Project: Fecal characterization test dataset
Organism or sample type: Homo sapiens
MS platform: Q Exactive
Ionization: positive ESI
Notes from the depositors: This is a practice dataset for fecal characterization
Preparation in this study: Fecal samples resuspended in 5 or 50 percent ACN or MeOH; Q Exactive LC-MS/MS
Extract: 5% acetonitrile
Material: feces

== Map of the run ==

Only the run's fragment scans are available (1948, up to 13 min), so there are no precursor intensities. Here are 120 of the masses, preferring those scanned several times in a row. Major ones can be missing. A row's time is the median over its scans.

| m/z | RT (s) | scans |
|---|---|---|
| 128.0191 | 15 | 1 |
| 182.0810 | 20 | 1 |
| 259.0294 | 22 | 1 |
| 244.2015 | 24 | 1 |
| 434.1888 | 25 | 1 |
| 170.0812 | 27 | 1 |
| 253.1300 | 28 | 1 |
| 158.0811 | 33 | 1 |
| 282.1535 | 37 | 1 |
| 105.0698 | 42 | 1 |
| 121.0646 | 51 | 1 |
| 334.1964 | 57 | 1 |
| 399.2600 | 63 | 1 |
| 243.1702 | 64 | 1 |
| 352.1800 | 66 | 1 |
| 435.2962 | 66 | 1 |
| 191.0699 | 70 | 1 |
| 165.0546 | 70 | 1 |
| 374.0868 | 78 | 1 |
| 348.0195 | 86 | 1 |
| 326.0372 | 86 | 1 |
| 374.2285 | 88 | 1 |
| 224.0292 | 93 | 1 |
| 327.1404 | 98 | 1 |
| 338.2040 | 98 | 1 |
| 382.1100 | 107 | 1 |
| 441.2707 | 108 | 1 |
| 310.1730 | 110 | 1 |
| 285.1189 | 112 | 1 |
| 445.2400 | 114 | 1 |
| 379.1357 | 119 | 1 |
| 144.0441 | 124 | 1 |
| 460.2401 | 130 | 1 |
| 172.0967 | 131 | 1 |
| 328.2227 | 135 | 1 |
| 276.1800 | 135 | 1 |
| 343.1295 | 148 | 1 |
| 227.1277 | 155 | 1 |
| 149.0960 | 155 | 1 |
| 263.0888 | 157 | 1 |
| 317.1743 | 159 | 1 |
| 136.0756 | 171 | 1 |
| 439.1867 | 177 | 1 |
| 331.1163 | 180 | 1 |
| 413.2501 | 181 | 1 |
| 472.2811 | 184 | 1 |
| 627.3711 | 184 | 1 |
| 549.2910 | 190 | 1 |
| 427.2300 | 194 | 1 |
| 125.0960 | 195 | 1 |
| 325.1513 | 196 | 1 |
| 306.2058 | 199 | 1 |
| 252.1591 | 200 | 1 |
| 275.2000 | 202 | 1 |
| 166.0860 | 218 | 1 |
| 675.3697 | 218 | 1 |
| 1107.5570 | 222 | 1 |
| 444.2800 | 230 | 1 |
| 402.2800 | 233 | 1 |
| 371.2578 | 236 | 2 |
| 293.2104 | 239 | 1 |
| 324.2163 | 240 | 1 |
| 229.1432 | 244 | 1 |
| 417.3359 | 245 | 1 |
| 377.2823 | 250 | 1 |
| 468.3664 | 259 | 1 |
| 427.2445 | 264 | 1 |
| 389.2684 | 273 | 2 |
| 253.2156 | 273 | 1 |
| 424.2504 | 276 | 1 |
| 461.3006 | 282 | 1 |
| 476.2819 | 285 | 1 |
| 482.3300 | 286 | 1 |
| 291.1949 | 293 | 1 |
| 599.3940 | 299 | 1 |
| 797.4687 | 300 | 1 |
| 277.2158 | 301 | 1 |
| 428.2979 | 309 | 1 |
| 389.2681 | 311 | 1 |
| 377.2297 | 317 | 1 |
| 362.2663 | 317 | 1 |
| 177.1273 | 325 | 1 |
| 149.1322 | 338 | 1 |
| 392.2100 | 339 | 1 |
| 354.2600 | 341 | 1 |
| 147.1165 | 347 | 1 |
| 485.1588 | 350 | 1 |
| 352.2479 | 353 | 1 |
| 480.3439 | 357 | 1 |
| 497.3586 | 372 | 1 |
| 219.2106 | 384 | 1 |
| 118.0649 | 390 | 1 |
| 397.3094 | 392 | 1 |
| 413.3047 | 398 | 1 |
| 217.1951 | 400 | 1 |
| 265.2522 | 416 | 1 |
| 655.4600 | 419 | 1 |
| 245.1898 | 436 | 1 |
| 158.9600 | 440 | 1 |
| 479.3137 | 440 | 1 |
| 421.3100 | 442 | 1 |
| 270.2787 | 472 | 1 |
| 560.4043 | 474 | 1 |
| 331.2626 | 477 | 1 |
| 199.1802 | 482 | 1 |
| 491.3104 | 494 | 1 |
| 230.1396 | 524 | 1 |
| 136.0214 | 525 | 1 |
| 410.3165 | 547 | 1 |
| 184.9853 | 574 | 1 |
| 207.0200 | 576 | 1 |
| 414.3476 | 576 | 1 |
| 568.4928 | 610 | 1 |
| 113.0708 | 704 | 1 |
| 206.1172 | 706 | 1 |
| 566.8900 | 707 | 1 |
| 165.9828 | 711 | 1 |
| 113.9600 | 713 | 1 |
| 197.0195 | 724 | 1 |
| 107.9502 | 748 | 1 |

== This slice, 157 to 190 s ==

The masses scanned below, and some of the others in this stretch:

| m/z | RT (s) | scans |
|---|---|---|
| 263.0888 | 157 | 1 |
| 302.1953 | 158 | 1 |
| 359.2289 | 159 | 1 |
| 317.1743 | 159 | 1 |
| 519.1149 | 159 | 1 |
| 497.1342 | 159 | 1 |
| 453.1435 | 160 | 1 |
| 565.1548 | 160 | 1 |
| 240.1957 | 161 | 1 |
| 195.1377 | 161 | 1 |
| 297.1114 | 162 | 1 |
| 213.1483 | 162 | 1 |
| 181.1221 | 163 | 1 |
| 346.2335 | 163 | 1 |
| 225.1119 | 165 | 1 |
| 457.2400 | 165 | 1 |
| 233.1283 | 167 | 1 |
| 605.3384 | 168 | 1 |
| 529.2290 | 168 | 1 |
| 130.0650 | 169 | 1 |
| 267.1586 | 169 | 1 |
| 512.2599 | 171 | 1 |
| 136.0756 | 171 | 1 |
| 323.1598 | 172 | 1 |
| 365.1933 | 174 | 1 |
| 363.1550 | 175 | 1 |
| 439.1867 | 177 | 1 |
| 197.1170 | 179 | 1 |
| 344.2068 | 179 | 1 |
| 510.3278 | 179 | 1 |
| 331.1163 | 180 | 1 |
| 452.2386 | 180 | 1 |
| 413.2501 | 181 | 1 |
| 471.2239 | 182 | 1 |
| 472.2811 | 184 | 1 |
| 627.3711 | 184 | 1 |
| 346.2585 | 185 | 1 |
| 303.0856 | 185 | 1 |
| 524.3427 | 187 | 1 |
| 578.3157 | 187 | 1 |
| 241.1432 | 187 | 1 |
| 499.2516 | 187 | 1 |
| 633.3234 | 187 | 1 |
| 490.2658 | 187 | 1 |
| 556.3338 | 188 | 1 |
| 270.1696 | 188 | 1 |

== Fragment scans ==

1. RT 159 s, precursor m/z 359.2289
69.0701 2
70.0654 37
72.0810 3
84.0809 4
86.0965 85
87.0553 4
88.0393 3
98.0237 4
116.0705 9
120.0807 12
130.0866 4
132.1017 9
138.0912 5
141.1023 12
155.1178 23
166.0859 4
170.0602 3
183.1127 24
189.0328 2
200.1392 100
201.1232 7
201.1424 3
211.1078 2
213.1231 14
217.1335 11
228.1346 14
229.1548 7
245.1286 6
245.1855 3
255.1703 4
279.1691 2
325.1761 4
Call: Tentatively Asn-Leu-Ile, CCC(C)C(NC(=O)C(CC(C)C)NC(=O)C(N)CC(N)=O)C(=O)O or a related isomer (C16H30N4O5, [M+H]+). Class: Polypeptides.
Peak assignments:
- 70.0654 C4H8N+
- 86.0965 C5H12N+
- 87.0553 C3H7N2O+
- 116.0705 C5H10NO2+
- 120.0807 C8H10N+
- 132.1017 C6H14NO2+
- 138.0912 C8H12NO+
- 141.1023 C7H13N2O+
- 155.1178 C8H15N2O+
- 166.0859 C9H12NO2+
- 183.1127 C9H15N2O2+
- 200.1392 C9H18N3O2+
- 201.1232 C9H17N2O3+
- 213.1231 C10H17N2O3+
- 217.1335 C13H17N2O+
- 228.1346 C10H18N3O3+
- 229.1548 C11H21N2O3+
- 245.1286 C14H17N2O2+

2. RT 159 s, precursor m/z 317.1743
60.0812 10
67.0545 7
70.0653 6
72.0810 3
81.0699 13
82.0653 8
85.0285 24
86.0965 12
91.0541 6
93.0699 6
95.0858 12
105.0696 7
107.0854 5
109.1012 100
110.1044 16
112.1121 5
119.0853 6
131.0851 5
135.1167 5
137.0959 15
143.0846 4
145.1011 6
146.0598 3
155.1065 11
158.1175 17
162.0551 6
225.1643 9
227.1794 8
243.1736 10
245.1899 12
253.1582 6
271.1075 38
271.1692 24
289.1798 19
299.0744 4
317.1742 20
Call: Losses from the precursor: CO to 289.1798, CH2O2 to 271.1692, C2H2O3 to 243.1736. By mass alone: 158.1175 C8H16NO2+, 155.1065 C9H15O2+, 145.1011 C11H13+, 137.0959 C9H13O+, 135.1167 C10H15+, 119.0853 C9H11+, 112.1121 C7H14N+, 109.1012 C8H13+, 105.0696 C8H9+, 95.0858 C7H11+, 93.0699 C7H9+, 91.0541 C7H7+, 86.0965 C5H12N+, 85.0285 C4H5O2+, 82.0653 C5H8N+, 81.0699 C6H9+, 70.0653 C4H8N+, 67.0545 C5H7+, 60.0812 C3H10N+.

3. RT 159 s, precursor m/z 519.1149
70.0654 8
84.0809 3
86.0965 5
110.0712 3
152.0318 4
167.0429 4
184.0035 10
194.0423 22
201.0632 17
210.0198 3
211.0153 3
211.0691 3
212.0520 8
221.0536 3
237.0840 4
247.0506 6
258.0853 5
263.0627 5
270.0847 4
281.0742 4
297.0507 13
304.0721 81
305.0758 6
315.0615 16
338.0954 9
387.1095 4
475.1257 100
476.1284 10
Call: C20H24N4NaO9S+; most likely C20H24N4O9S as [M+Na]+. No structure assigned. Class: Carboxylic acids and derivatives. This ion alone may not settle the call.
Peak assignments:
- 70.0654 C4H8N+
- 86.0965 C5H12N+
- 194.0423 C7H9NNaO4+
- 201.0632 C9H10N2NaO2+
- 258.0853 C11H13N3NaO3+
- 270.0847 C12H13N3NaO3+
- 475.1257 C19H24N4NaO7S+

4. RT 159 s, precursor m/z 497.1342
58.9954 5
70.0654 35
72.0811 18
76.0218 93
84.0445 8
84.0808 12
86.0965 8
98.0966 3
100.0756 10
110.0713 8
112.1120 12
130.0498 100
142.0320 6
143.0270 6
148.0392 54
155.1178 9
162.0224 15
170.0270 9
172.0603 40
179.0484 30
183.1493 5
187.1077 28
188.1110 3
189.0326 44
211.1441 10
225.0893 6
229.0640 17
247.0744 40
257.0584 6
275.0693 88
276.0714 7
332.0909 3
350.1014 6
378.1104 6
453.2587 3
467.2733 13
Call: Comes out with scan 3, and the two masses fit one molecule, C20H24N4O9S, as [M+Na]+ there and [M+H]+ here. The ion is then C20H25N4O9S+.
Peak assignments:
- 58.9954 C2H3S+
- 70.0654 C4H8N+
- 72.0811 C4H10N+
- 76.0218 C2H6NS+
- 84.0445 C4H6NO+
- 84.0808 C5H10N+
- 86.0965 C5H12N+
- 100.0756 C5H10NO+
- 110.0713 C5H8N3+
- 112.1120 C7H14N+
- 130.0498 C5H8NO3+
- 142.0320 C6H8NOS+
- 143.0270 C5H7N2OS+
- 148.0392 C8H6NO2+
- 155.1178 C8H15N2O+
- 162.0224 C5H8NO3S+
- 170.0270 C7H8NO2S+
- 172.0603 C7H10NO4+
- 183.1493 C10H19N2O+
- 187.1077 C8H15N2O3+
- 211.1441 C11H19N2O2+
- 257.0584 C10H13N2O4S+
- 350.1014 C12H20N3O7S+
- 378.1104 C17H20N3O5S+

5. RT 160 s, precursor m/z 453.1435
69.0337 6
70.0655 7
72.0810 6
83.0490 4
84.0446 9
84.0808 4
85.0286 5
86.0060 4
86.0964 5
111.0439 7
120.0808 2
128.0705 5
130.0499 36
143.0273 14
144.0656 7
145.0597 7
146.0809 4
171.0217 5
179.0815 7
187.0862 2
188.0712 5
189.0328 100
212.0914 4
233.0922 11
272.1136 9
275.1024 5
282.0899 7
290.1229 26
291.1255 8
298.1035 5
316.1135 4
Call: C19H25N4O7S+; most likely C19H24N4O7S as [M+H]+. No structure assigned.
Peak assignments:
- 69.0337 C4H5O+
- 70.0655 C4H8N+
- 72.0810 C4H10N+
- 83.0490 C5H7O+
- 84.0446 C4H6NO+
- 84.0808 C5H10N+
- 85.0286 C4H5O2+
- 86.0964 C5H12N+
- 111.0439 C6H7O2+
- 128.0705 C6H10NO2+
- 130.0499 C5H8NO3+
- 143.0273 C5H7N2OS+
- 144.0656 C6H10NO3+
- 145.0597 C5H9N2O3+
- 146.0809 C6H12NO3+
- 171.0217 C6H7N2O2S+
- 179.0815 C9H11N2O2+
- 188.0712 C11H10NO2+
- 233.0922 C12H13N2O3+
- 272.1136 C12H18NO6+
- 282.0899 C12H16N3O3S+
- 290.1229 C12H20NO7+
- 298.1035 C12H16N3O6+
Candidates for C19H24N4O7S [M+H]+, with the chance of each:
- 0.18 CC(=O)NC(CCC(=O)NC(CSC=Nc1ccccc1)C(=O)NCC(=O)O)C(=O)O (in silico)
- 0.82 none of these

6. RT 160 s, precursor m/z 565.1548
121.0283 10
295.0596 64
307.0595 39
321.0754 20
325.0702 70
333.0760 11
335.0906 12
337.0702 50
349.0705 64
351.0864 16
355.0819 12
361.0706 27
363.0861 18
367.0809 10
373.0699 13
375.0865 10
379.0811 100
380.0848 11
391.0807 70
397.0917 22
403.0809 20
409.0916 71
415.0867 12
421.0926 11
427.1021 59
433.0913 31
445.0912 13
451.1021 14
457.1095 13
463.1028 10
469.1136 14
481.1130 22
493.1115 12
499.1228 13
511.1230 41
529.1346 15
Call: Ion formula C26H29O14+; adduct and structure open. Class: Flavonoids.
Peak assignments:
- 121.0283 C7H5O2+
- 295.0596 C17H11O5+
- 307.0595 C18H11O5+
- 321.0754 C19H13O5+
- 325.0702 C18H13O6+
- 335.0906 C20H15O5+
- 337.0702 C19H13O6+
- 351.0864 C20H15O6+
- 355.0819 C19H15O7+
- 367.0809 C20H15O7+
- 397.0917 C21H17O8+
- 403.0809 C23H15O7+
- 415.0867 C17H19O12+
- 421.0926 C23H17O8+
- 427.1021 C22H19O9+
- 433.0913 C24H17O8+
- 445.0912 C25H17O8+
- 451.1021 C24H19O9+
- 463.1028 C25H19O9+
- 469.1136 C24H21O10+
- 481.1130 C25H21O10+
- 493.1115 C26H21O10+
- 499.1228 C25H23O11+
- 511.1230 C26H23O11+
- 529.1346 C26H25O12+

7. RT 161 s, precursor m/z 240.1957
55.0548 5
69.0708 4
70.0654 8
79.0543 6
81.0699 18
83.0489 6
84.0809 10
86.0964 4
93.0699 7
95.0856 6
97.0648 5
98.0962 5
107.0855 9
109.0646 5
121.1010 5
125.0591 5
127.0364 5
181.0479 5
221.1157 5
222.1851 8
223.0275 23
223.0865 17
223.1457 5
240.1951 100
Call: Ion formula probably C14H26NO2+.
Peak assignments:
- 55.0548 C4H7+
- 69.0708 C5H9+
- 70.0654 C4H8N+
- 79.0543 C6H7+
- 81.0699 C6H9+
- 83.0489 C5H7O+
- 84.0809 C5H10N+
- 86.0964 C5H12N+
- 93.0699 C7H9+
- 95.0856 C7H11+
- 97.0648 C6H9O+
- 98.0962 C6H12N+
- 107.0855 C8H11+
- 109.0646 C7H9O+
- 121.1010 C9H13+
- 125.0591 C7H9O2+
- 222.1851 C14H24NO+
- 240.1951 C14H26NO2+ (precursor)

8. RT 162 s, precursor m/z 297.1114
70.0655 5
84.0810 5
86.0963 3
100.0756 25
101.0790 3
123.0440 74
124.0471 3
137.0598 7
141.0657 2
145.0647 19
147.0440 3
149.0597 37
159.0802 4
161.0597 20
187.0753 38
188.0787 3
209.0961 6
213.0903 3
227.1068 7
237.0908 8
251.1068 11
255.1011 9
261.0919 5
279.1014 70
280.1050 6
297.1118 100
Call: C18H17O4+; most likely C18H16O4 as [M+H]+. No structure assigned.
Peak assignments:
- 123.0440 C7H7O2+
- 137.0598 C8H9O2+
- 145.0647 C10H9O+
- 149.0597 C9H9O2+
- 159.0802 C11H11O+
- 161.0597 C10H9O2+
- 187.0753 C12H11O2+
- 209.0961 C15H13O+
- 227.1068 C15H15O2+
- 237.0908 C16H13O2+
- 251.1068 C17H15O2+
- 255.1011 C16H15O3+
- 261.0919 C18H13O2+
- 279.1014 C18H15O3+
- 297.1118 C18H17O4+ (precursor)
Candidates, with the chance of each:
- 0.30 Oc1cc(O)cc(C=CC=CC=Cc2cc(O)cc(O)c2)c1 as [M+H]+
- 0.04 4'-Hydroxyenterolactone, O=C1OCC(Cc2ccc(O)c(O)c2)C1Cc1cccc(O)c1 as [M+H-H2O]+
- 0.66 none of these

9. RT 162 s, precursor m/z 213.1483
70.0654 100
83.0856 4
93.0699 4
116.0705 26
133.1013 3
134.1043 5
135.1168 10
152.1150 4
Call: By mass alone: 135.1168 C10H15+.

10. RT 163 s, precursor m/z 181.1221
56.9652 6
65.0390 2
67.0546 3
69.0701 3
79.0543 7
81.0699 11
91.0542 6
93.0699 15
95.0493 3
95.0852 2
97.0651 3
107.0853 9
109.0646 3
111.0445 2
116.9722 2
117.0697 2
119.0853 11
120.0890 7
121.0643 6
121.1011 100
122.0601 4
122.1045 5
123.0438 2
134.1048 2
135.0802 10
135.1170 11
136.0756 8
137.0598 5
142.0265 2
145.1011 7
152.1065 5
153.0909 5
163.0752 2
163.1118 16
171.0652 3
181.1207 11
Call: C11H17O2+; most likely C11H16O2 as [M+H]+. No structure assigned.
Peak assignments:
- 79.0543 C6H7+
- 81.0699 C6H9+
- 91.0542 C7H7+
- 93.0699 C7H9+
- 107.0853 C8H11+
- 119.0853 C9H11+
- 121.0643 C8H9O+
- 121.1011 C9H13+
- 135.0802 C9H11O+
- 135.1170 C10H15+
- 137.0598 C8H9O2+
- 145.1011 C11H13+
- 153.0909 C9H13O2+
- 163.1118 C11H15O+
- 181.1207 C11H17O2+ (precursor)

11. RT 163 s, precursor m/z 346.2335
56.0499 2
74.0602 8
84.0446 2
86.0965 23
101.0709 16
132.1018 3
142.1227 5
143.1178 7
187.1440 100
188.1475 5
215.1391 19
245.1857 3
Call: C16H32N3O5+; most likely C16H31N3O5 as [M+H]+. No structure assigned. Class: Polypeptides.
Peak assignments:
- 74.0602 C3H8NO+
- 86.0965 C5H12N+
- 101.0709 C4H9N2O+
- 142.1227 C8H16NO+
- 143.1178 C7H15N2O+
- 187.1440 C9H19N2O2+
- 215.1391 C10H19N2O3+
Candidates for C16H31N3O5 [M+H]+, with the chance of each:
- 0.13 Thr-Ile-Ile, CCC(C)C(NC(=O)C(NC(=O)C(N)C(C)O)C(C)CC)C(=O)O
- 0.07 Thr-Ile-Leu, CCC(C)C(NC(=O)C(N)C(C)O)C(=O)NC(CC(C)C)C(=O)O
- 0.05 Thr-Leu-Ile, CCC(C)C(NC(=O)C(CC(C)C)NC(=O)C(N)C(C)O)C(=O)O
- 0.75 none of these

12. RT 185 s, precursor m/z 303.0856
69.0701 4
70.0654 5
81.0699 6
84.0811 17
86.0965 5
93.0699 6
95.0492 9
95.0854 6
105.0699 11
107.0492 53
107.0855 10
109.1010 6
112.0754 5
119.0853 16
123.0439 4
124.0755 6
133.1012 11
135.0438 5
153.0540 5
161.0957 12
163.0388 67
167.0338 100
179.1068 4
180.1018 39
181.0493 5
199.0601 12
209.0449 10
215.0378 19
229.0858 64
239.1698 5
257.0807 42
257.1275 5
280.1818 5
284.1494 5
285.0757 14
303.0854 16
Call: Formula C16H14O6 ([M+H]+), rings plus double bonds: 10. No structure assigned.
Peak assignments:
- 69.0701 C5H9+
- 81.0699 C6H9+
- 93.0699 C7H9+
- 95.0492 C6H7O+
- 105.0699 C8H9+
- 107.0492 C7H7O+
- 107.0855 C8H11+
- 119.0853 C9H11+
- 123.0439 C7H7O2+
- 135.0438 C8H7O2+
- 153.0540 C8H9O3+
- 163.0388 C9H7O3+
- 167.0338 C8H7O4+
- 181.0493 C9H9O4+
- 199.0601 C9H11O5+
- 209.0449 C10H9O5+
- 229.0858 C14H13O3+
- 257.0807 C15H13O4+
- 285.0757 C16H13O5+
- 303.0854 C16H15O6+ (precursor)

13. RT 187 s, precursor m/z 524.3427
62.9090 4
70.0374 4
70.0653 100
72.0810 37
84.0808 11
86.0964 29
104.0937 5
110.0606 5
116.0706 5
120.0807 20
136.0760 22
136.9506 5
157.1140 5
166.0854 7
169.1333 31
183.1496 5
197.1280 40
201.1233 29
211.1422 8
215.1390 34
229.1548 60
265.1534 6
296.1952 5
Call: C26H46N5O6+; most likely C26H45N5O6 as [M+H]+. No structure assigned.
Peak assignments:
- 70.0653 C4H8N+
- 72.0810 C4H10N+
- 84.0808 C5H10N+
- 86.0964 C5H12N+
- 110.0606 C6H8NO+
- 116.0706 C5H10NO2+
- 120.0807 C8H10N+
- 136.0760 C8H10NO+
- 166.0854 C9H12NO2+
- 169.1333 C9H17N2O+
- 183.1496 C10H19N2O+
- 197.1280 C10H17N2O2+
- 201.1233 C9H17N2O3+
- 215.1390 C10H19N2O3+
- 229.1548 C11H21N2O3+

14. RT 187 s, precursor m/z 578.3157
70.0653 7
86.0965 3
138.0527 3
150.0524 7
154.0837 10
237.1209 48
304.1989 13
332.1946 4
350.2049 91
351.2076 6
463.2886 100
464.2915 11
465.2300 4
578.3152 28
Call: C26H45N5NaO8+; most likely C26H45N5O8 as [M+Na]+. No structure assigned.
Peak assignments:
- 70.0653 C4H8N+
- 150.0524 C6H9NNaO2+
- 154.0837 C6H13NNaO2+
- 237.1209 C10H18N2NaO3+
- 350.2049 C16H29N3NaO4+
- 463.2886 C22H40N4NaO5+
- 578.3152 C26H45N5NaO8+ (precursor)

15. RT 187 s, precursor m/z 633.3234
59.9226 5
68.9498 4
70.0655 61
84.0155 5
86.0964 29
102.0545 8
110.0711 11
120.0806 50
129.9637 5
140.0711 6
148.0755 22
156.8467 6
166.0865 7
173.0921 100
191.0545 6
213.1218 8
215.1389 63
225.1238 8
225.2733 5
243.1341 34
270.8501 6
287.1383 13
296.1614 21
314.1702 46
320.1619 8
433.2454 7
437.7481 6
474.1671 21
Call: C30H45N6O9+; most likely C30H44N6O9 as [M+H]+. No structure assigned. Class: Polypeptides.
Peak assignments:
- 70.0655 C4H8N+
- 86.0964 C5H12N+
- 102.0545 C4H8NO2+
- 110.0711 C5H8N3+
- 120.0806 C8H10N+
- 140.0711 C7H10NO2+
- 148.0755 C9H10NO+
- 166.0865 C9H12NO2+
- 173.0921 C7H13N2O3+
- 191.0545 C7H11O6+
- 215.1389 C10H19N2O3+
- 225.1238 C11H17N2O3+
- 243.1341 C11H19N2O4+
- 287.1383 C16H19N2O3+
- 314.1702 C14H24N3O5+
- 433.2454 C22H33N4O5+
Candidates for C30H44N6O9 [M+H]+, with the chance of each:
- 0.17 CC(C)CC(NC(=O)C(N)CCC(=O)O)C(=O)NC(C)C(=O)NC(Cc1ccccc1)C(=O)N1CCCC1C(=O)NCC(=O)O (in silico)
- 0.83 none of these

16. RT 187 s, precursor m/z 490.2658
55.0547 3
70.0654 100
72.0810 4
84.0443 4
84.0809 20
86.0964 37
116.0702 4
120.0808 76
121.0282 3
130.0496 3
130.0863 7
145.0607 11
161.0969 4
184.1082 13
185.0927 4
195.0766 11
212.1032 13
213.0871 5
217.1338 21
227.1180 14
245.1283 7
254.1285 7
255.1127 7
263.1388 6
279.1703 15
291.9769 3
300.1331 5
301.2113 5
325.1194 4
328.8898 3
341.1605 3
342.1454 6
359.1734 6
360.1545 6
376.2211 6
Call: C24H36N5O6+; most likely C24H35N5O6 as [M+H]+. No structure assigned.
Peak assignments:
- 70.0654 C4H8N+
- 84.0809 C5H10N+
- 86.0964 C5H12N+
- 116.0702 C5H10NO2+
- 120.0808 C8H10N+
- 130.0863 C6H12NO2+
- 145.0607 C5H9N2O3+
- 184.1082 C8H14N3O2+
- 185.0927 C8H13N2O3+
- 195.0766 C9H11N2O3+
- 212.1032 C9H14N3O3+
- 213.0871 C9H13N2O4+
- 217.1338 C13H17N2O+
- 227.1180 C14H15N2O+
- 245.1283 C14H17N2O2+
- 254.1285 C15H16N3O+
- 255.1127 C15H15N2O2+
- 263.1388 C14H19N2O3+
- 279.1703 C15H23N2O3+
- 300.1331 C16H18N3O3+
- 301.2113 C15H29N2O4+
- 342.1454 C18H20N3O4+
- 360.1545 C18H22N3O5+
Candidates for C24H35N5O6 [M+H]+, with the chance of each:
- 0.08 CC(C)CC(NC(=O)C(Cc1ccccc1)NC(=O)C1CCCN1C(=O)C(N)CC(N)=O)C(=O)O (in silico)
- 0.06 CCC(C)C(NC(=O)C(Cc1ccccc1)NC(=O)C1CCCN1C(=O)C(N)CC(N)=O)C(=O)O (in silico)
- 0.86 none of these

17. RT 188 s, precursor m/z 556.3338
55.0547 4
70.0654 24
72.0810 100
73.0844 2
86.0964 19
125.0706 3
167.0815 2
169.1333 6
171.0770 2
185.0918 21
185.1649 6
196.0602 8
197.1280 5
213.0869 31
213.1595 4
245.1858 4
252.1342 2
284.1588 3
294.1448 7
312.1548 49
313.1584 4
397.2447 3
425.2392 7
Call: Appears at about the same time as scan 14, and the two masses fit one molecule, C26H45N5O8, as [M+Na]+ there and [M+H]+ here. The ion is then C26H46N5O8+.
Peak assignments:
- 55.0547 C4H7+
- 70.0654 C4H8N+
- 72.0810 C4H10N+
- 86.0964 C5H12N+
- 169.1333 C9H17N2O+
- 185.0918 C8H13N2O3+
- 185.1649 C10H21N2O+
- 196.0602 C9H10NO4+
- 197.1280 C10H17N2O2+
- 213.0869 C9H13N2O4+
- 245.1858 C12H25N2O3+
- 294.1448 C14H20N3O4+
- 312.1548 C14H22N3O5+
- 425.2392 C20H33N4O6+

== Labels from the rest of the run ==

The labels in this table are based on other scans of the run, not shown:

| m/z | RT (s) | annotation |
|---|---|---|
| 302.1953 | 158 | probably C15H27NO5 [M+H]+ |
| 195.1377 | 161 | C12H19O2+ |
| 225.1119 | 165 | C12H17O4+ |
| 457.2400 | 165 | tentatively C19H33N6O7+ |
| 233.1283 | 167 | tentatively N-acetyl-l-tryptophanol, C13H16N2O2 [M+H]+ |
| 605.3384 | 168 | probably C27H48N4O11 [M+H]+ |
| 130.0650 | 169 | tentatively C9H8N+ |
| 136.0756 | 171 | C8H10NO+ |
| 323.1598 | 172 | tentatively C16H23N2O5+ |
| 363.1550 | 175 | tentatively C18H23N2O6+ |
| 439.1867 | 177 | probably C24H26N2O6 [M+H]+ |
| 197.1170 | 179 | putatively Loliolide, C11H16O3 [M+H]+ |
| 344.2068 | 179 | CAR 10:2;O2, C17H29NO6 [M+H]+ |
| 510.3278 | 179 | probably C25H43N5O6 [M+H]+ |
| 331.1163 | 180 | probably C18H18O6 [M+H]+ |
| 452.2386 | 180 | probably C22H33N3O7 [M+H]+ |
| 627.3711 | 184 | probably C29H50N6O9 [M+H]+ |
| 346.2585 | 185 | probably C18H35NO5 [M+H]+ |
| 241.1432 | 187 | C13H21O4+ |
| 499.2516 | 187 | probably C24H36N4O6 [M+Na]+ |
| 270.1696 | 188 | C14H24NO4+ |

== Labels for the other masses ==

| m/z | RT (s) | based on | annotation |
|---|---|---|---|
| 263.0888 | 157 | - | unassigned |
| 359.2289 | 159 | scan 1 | tentatively Asn-Leu-Ile or an isomer, C16H30N4O5 [M+H]+ |
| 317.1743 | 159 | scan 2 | unassigned |
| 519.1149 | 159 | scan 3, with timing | probably [M+Na]+ of the molecule that gives 497.1342 (C20H24N4O9S) |
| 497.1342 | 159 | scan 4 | probably C20H24N4O9S [M+H]+ |
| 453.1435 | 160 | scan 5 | probably C19H24N4O7S [M+H]+ |
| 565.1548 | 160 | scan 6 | C26H29O14+ |
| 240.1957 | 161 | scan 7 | tentatively C14H26NO2+ |
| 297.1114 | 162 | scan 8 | probably C18H16O4 [M+H]+ |
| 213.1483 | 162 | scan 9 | unassigned |
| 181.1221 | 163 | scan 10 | probably C11H16O2 [M+H]+ |
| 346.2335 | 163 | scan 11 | probably C16H31N3O5 [M+H]+ |
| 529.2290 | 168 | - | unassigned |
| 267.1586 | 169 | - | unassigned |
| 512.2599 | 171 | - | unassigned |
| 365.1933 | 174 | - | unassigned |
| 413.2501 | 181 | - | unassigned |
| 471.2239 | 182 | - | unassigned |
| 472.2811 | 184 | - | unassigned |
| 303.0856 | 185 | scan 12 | probably C16H14O6 [M+H]+ |
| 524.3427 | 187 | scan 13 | probably C26H45N5O6 [M+H]+ |
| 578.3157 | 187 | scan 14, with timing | probably [M+Na]+ of the molecule that gives 556.3338 (C26H45N5O8) |
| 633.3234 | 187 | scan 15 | probably C30H44N6O9 [M+H]+ |
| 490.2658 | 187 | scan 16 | probably C24H35N5O6 [M+H]+ |
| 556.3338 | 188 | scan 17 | probably C26H45N5O8 [M+H]+ |

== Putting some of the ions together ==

- At 159 s, 2 masses probably come from one molecule, C20H24N4O9S: 497.1342 [M+H]+ and 519.1149 [M+Na]+.
- At 188 s, 2 masses probably come from one molecule, C26H45N5O8: 556.3338 [M+H]+ and 578.3157 [M+Na]+.